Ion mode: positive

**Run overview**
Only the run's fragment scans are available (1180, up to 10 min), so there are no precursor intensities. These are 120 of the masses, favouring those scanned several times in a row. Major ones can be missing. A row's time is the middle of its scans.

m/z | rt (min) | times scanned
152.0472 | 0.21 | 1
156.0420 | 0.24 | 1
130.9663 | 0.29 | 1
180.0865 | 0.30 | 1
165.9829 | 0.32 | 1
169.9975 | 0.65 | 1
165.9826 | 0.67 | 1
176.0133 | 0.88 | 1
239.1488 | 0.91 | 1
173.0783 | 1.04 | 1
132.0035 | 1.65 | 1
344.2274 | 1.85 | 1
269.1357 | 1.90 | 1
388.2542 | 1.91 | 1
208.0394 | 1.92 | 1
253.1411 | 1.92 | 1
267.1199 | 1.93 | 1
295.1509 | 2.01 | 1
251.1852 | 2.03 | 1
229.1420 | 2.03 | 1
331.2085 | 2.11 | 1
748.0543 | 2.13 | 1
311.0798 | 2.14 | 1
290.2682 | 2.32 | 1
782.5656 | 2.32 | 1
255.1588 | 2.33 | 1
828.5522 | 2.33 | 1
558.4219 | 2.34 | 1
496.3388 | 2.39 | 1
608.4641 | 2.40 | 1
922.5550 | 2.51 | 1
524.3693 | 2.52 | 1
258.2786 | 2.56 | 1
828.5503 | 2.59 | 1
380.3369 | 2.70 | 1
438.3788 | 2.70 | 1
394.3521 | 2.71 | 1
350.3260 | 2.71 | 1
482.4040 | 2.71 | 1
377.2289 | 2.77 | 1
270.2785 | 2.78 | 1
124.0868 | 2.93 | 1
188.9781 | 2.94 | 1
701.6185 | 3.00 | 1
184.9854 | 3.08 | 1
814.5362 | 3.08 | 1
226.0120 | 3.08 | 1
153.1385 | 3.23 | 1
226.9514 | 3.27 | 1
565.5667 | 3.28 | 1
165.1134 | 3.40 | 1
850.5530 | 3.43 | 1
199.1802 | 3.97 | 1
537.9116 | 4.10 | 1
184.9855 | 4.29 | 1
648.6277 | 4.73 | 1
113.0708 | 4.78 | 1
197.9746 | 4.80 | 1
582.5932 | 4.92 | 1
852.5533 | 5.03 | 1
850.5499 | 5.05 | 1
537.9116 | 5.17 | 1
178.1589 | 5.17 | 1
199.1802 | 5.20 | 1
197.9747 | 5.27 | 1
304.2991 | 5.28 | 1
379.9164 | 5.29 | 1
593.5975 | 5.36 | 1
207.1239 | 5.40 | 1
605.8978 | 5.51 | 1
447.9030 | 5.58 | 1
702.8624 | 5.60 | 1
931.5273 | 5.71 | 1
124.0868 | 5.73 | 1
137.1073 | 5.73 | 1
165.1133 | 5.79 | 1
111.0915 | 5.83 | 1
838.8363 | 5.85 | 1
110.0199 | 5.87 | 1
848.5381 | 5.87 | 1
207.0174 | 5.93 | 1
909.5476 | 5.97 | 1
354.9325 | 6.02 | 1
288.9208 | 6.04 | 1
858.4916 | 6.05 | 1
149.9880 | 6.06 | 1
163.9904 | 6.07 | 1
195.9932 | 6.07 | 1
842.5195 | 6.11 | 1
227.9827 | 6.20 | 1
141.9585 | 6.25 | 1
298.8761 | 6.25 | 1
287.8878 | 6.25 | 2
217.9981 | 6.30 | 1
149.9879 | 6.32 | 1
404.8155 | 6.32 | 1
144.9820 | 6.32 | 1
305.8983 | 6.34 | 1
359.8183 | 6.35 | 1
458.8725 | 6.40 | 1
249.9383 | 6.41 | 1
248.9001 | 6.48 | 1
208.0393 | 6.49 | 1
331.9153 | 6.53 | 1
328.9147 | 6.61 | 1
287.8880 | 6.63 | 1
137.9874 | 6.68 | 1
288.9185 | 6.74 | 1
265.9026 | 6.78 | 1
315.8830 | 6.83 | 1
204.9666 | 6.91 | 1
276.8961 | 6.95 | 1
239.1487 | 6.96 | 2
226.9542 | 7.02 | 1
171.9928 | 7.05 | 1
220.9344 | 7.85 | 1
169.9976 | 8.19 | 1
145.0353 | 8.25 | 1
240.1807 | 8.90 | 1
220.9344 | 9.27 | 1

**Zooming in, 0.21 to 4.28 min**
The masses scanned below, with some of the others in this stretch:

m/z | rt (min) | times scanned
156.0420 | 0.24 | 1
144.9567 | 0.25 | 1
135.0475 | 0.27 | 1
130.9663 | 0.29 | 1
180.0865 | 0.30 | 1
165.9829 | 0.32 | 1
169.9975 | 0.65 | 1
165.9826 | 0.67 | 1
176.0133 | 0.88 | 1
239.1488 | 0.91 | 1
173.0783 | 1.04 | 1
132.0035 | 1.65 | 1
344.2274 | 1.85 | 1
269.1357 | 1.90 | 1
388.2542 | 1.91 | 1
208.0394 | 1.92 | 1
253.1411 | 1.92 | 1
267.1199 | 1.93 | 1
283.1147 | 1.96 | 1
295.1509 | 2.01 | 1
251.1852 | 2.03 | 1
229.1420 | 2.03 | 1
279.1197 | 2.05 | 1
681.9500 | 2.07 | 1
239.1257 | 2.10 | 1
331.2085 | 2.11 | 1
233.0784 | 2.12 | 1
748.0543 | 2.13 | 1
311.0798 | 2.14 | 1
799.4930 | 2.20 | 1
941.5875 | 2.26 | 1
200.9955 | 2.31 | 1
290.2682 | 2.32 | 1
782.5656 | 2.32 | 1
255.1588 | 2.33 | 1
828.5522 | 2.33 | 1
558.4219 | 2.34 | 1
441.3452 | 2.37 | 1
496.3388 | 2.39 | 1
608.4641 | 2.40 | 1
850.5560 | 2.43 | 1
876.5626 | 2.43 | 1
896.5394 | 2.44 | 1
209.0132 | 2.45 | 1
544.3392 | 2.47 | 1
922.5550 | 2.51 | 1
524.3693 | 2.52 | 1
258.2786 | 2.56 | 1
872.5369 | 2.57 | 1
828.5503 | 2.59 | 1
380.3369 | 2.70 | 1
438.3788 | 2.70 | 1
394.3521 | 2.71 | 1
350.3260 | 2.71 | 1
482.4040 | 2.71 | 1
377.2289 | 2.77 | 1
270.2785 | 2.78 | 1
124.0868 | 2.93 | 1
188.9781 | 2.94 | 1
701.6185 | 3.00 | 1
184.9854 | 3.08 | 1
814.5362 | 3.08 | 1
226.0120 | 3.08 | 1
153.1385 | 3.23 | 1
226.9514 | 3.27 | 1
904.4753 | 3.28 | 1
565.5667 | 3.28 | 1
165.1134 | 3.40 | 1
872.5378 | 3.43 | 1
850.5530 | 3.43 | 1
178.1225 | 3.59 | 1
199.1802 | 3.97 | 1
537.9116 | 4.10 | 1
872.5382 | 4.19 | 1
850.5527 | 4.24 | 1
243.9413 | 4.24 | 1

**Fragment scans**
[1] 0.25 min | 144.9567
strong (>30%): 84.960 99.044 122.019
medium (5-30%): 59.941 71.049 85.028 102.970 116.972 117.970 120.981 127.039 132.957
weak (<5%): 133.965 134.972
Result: Reads as inorganic or metal-containing ion. A better scan would help confirm this. Confidence 0.78.

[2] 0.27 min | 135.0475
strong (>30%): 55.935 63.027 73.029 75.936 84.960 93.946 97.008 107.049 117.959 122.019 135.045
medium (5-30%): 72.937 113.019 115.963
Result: Ion formula probably C5H11O2S+. Some main peaks are unassigned, so the spectrum may be mixed.

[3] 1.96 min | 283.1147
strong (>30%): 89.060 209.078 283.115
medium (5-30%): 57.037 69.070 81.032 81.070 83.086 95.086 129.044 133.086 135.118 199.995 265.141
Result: Likely formula C12H20O6 ([M+Na]+, ion C12H20NaO6+). Confidence 0.70.
Possible structures for C12H20O6 [M+Na]+ (probability): 1,2,3-tripropanoylglycerol, CCC(=O)OCC(COC(=O)CC)OC(=O)CC: 32%; other: 68%
Fragment ions: 69.070 = C5H9+; 81.070 = C6H9+; 83.086 = C6H11+; 89.060 = C4H9O2+; 95.086 = C7H11+; 133.086 = C6H13O3+; 135.118 = C10H15+; 209.078 = C9H14NaO4+ (C3H6O2 lost); 283.115 = C12H20NaO6+ precursor

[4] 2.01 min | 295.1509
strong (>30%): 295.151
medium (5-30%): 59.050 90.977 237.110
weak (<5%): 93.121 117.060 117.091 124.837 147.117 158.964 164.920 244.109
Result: Ion formula probably C14H24NaO5+. A better scan would help confirm this.

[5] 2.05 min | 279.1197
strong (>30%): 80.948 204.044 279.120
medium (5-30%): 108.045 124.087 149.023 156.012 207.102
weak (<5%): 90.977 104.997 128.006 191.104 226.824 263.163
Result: Ion formula probably C13H20NaO5+. This ion alone may not settle the call.

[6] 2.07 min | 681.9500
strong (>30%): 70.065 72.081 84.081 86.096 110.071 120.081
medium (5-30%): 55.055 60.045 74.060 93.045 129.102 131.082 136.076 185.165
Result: Formula: undetermined. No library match.

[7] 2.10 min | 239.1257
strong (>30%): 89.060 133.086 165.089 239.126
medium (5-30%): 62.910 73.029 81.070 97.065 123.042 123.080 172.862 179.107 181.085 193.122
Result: Formula: undetermined. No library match.

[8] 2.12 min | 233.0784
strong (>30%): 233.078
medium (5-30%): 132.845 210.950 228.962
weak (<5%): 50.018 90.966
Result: Ion formula probably C11H14NaO4+. This ion alone may not settle the call.

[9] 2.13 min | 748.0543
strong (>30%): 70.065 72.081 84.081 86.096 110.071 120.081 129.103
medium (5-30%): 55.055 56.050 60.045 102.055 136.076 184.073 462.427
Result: Formula: undetermined. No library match.

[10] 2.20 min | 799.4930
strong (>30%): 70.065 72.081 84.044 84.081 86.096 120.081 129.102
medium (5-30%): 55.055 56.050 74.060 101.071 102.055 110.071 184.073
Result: Formula: undetermined. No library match.

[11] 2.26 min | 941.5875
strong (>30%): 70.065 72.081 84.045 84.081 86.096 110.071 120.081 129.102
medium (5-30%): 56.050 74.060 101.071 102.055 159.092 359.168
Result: Formula: undetermined. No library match.

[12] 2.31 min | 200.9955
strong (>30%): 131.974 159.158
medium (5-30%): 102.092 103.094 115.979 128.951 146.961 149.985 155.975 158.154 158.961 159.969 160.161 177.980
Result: Reads as inorganic or metal-containing ion. Confidence 0.80.

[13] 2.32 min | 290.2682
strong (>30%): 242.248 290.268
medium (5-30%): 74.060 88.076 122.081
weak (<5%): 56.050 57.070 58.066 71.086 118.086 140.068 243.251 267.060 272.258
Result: Tentatively N,N-bis(2-hydroxyethyl)dodecan-1-amine oxide, CCCCCCCCCCCC[N+]([O-])(CCO)CCO or a related isomer (C16H35NO3, [M+H]+). Confidence 0.51. Likely class: Organonitrogen compounds.
Possible structures for C16H35NO3 [M+H]+ (probability): N,N-bis(2-hydroxyethyl)dodecan-1-amine oxide, CCCCCCCCCCCC[N+]([O-])(CCO)CCO: 31%; other: 69%
Fragment ions: 56.050 = C3H6N+; 57.070 = C4H9+; 58.066 = C3H8N+; 71.086 = C5H11+; 74.060 = C3H8NO+; 88.076 = C4H10NO+; 118.086 = C5H12NO2+; 122.081 = C4H12NO3+; 242.248 = C15H32NO+ (CH4O2 lost); 290.268 = C16H36NO3+ precursor

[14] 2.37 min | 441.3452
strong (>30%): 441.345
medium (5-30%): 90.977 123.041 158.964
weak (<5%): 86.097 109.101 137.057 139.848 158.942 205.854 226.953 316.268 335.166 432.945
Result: The ion is C26H46N2NaO2+. This ion alone may not settle the call.

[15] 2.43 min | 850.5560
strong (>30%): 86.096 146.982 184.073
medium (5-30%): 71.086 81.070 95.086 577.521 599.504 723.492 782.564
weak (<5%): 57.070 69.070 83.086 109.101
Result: Formula: undetermined. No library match.

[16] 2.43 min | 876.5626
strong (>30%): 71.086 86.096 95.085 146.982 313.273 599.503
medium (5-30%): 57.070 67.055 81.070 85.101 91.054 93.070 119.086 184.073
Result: Formula: undetermined. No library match.

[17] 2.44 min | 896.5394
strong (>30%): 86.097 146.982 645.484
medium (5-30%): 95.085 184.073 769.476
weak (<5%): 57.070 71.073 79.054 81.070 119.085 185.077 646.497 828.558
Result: Formula: undetermined. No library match.

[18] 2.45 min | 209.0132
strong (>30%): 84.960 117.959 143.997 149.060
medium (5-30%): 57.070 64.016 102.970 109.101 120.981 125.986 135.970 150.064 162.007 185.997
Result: Reads as inorganic or metal-containing ion. Confidence 0.80.

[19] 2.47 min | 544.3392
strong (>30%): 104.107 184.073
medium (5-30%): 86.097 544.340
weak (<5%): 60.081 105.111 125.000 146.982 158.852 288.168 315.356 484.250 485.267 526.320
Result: A weak lead: LPC 20:4, C28H50NO7P, [M+H]+. Confidence 0.61.
Fragment ions: 86.097 = C5H12N+; 104.107 = C5H14NO+; 184.073 = C5H15NO4P+; 485.267 = C25H42O7P+ (C3H9N lost); 544.340 = C28H51NO7P+ precursor

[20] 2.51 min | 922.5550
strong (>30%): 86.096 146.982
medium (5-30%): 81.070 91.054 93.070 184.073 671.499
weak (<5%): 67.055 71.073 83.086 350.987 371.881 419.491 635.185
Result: Ion formula probably C51H82NNaO10P+. This ion alone may not settle the call. Confidence 0.56.
Fragment ions: 67.055 = C5H7+; 81.070 = C6H9+; 86.096 = C5H12N+; 91.054 = C7H7+; 93.070 = C7H9+; 146.982 = C2H5NaO4P+

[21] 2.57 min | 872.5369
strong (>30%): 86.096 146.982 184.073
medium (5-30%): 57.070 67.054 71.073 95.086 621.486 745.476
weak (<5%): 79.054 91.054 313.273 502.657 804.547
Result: Formula: undetermined. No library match.

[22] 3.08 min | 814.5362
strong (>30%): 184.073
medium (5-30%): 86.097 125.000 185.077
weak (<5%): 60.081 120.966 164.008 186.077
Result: Ion formula probably C47H77NO8P+. Confidence 0.67.
Fragment ions: 86.097 = C5H12N+; 125.000 = C2H6O4P+; 184.073 = C5H15NO4P+

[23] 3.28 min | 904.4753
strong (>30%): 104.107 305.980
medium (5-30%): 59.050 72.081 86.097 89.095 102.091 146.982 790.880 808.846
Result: Formula: undetermined. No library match.

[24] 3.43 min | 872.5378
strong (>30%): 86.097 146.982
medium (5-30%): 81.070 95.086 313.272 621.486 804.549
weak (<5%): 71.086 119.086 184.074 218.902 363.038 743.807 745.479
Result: Formula: undetermined. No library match.

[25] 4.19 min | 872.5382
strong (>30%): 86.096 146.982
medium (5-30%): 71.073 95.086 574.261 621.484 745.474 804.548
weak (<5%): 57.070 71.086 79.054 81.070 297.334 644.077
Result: Formula: undetermined. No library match.

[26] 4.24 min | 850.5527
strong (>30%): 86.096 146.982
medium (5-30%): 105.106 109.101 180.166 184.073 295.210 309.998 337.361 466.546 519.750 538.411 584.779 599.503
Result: Formula: undetermined. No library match.

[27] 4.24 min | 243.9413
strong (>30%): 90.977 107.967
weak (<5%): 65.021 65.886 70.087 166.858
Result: Reads as inorganic or metal-containing ion. Confidence 0.65.

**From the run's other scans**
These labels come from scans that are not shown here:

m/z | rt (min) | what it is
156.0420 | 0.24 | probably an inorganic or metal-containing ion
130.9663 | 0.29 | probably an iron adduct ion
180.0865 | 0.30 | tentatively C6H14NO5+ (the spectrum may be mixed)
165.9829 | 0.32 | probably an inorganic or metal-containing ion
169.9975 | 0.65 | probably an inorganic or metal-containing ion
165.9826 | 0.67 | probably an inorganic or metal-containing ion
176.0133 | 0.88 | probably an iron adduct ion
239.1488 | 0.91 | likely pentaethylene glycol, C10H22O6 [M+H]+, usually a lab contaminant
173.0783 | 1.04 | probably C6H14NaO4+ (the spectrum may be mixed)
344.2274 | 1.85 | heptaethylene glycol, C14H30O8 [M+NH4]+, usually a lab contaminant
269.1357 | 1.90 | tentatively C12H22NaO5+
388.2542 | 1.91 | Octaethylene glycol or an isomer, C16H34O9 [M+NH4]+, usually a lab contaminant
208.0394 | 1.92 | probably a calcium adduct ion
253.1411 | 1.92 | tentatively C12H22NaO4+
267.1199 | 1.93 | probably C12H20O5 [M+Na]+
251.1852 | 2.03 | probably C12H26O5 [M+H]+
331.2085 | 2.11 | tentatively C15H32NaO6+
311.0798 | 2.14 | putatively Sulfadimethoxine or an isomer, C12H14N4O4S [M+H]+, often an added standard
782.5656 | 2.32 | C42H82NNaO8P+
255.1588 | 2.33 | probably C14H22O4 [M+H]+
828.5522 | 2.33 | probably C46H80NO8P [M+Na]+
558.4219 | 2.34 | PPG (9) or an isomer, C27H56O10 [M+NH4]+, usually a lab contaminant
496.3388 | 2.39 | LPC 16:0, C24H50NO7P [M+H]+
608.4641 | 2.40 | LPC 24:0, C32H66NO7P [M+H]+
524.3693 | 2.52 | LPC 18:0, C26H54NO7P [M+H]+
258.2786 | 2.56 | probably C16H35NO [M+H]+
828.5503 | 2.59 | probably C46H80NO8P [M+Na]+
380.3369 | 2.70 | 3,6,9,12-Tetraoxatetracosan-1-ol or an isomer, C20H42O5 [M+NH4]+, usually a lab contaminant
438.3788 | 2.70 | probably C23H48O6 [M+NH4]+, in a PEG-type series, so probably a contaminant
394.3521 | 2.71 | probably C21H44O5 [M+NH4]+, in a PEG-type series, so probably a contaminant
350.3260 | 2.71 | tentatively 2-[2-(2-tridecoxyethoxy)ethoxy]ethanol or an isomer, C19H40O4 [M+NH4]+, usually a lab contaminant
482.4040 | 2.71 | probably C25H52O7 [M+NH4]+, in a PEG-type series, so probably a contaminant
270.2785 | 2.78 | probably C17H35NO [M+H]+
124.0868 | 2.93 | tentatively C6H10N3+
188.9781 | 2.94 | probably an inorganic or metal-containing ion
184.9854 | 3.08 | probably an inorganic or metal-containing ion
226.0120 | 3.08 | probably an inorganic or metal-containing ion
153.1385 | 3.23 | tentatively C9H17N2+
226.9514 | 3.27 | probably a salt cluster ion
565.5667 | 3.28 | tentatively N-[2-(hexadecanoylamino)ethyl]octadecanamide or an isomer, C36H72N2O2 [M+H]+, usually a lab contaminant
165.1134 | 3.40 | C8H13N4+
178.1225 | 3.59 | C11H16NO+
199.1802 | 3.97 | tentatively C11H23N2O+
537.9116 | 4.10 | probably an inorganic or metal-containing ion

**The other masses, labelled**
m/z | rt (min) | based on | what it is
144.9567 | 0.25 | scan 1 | probably an inorganic or metal-containing ion
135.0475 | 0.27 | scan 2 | tentatively C5H11O2S+ (the spectrum may be mixed)
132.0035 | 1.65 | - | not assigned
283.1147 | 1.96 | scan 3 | probably C12H20O6 [M+Na]+
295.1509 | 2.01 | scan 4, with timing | tentatively C14H24NaO5+, though it may just be [M+2Na-H]+ of the molecule that gives 251.1852 (C12H26O5)
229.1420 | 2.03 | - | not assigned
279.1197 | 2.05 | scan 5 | tentatively C13H20NaO5+
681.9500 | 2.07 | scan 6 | not assigned
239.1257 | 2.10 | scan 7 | not assigned
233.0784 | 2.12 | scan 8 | tentatively C11H14NaO4+
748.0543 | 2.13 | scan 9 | not assigned
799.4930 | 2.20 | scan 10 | not assigned
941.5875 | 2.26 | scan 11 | not assigned
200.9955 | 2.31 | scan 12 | probably an inorganic or metal-containing ion
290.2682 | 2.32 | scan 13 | tentatively N,N-bis(2-hydroxyethyl)dodecan-1-amine oxide or an isomer, C16H35NO3 [M+H]+, usually a lab contaminant
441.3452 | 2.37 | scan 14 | probably C26H46N2NaO2+
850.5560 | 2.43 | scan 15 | not assigned
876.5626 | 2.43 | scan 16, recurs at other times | not assigned (perhaps background, or a peak's tail)
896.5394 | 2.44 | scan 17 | not assigned
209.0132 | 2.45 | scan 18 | probably an inorganic or metal-containing ion
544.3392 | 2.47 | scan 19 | tentatively LPC 20:4, C28H50NO7P [M+H]+
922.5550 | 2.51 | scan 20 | tentatively C51H82NNaO10P+
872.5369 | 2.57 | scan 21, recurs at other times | not assigned (perhaps background, or a peak's tail)
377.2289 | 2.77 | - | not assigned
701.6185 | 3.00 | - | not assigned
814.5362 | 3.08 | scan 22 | tentatively C47H77NO8P+
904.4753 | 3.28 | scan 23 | not assigned
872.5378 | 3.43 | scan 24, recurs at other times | not assigned (perhaps background, or a peak's tail)
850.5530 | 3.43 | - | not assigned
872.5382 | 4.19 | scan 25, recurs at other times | not assigned (perhaps background, or a peak's tail)
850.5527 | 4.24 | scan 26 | not assigned
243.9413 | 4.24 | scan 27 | probably an inorganic or metal-containing ion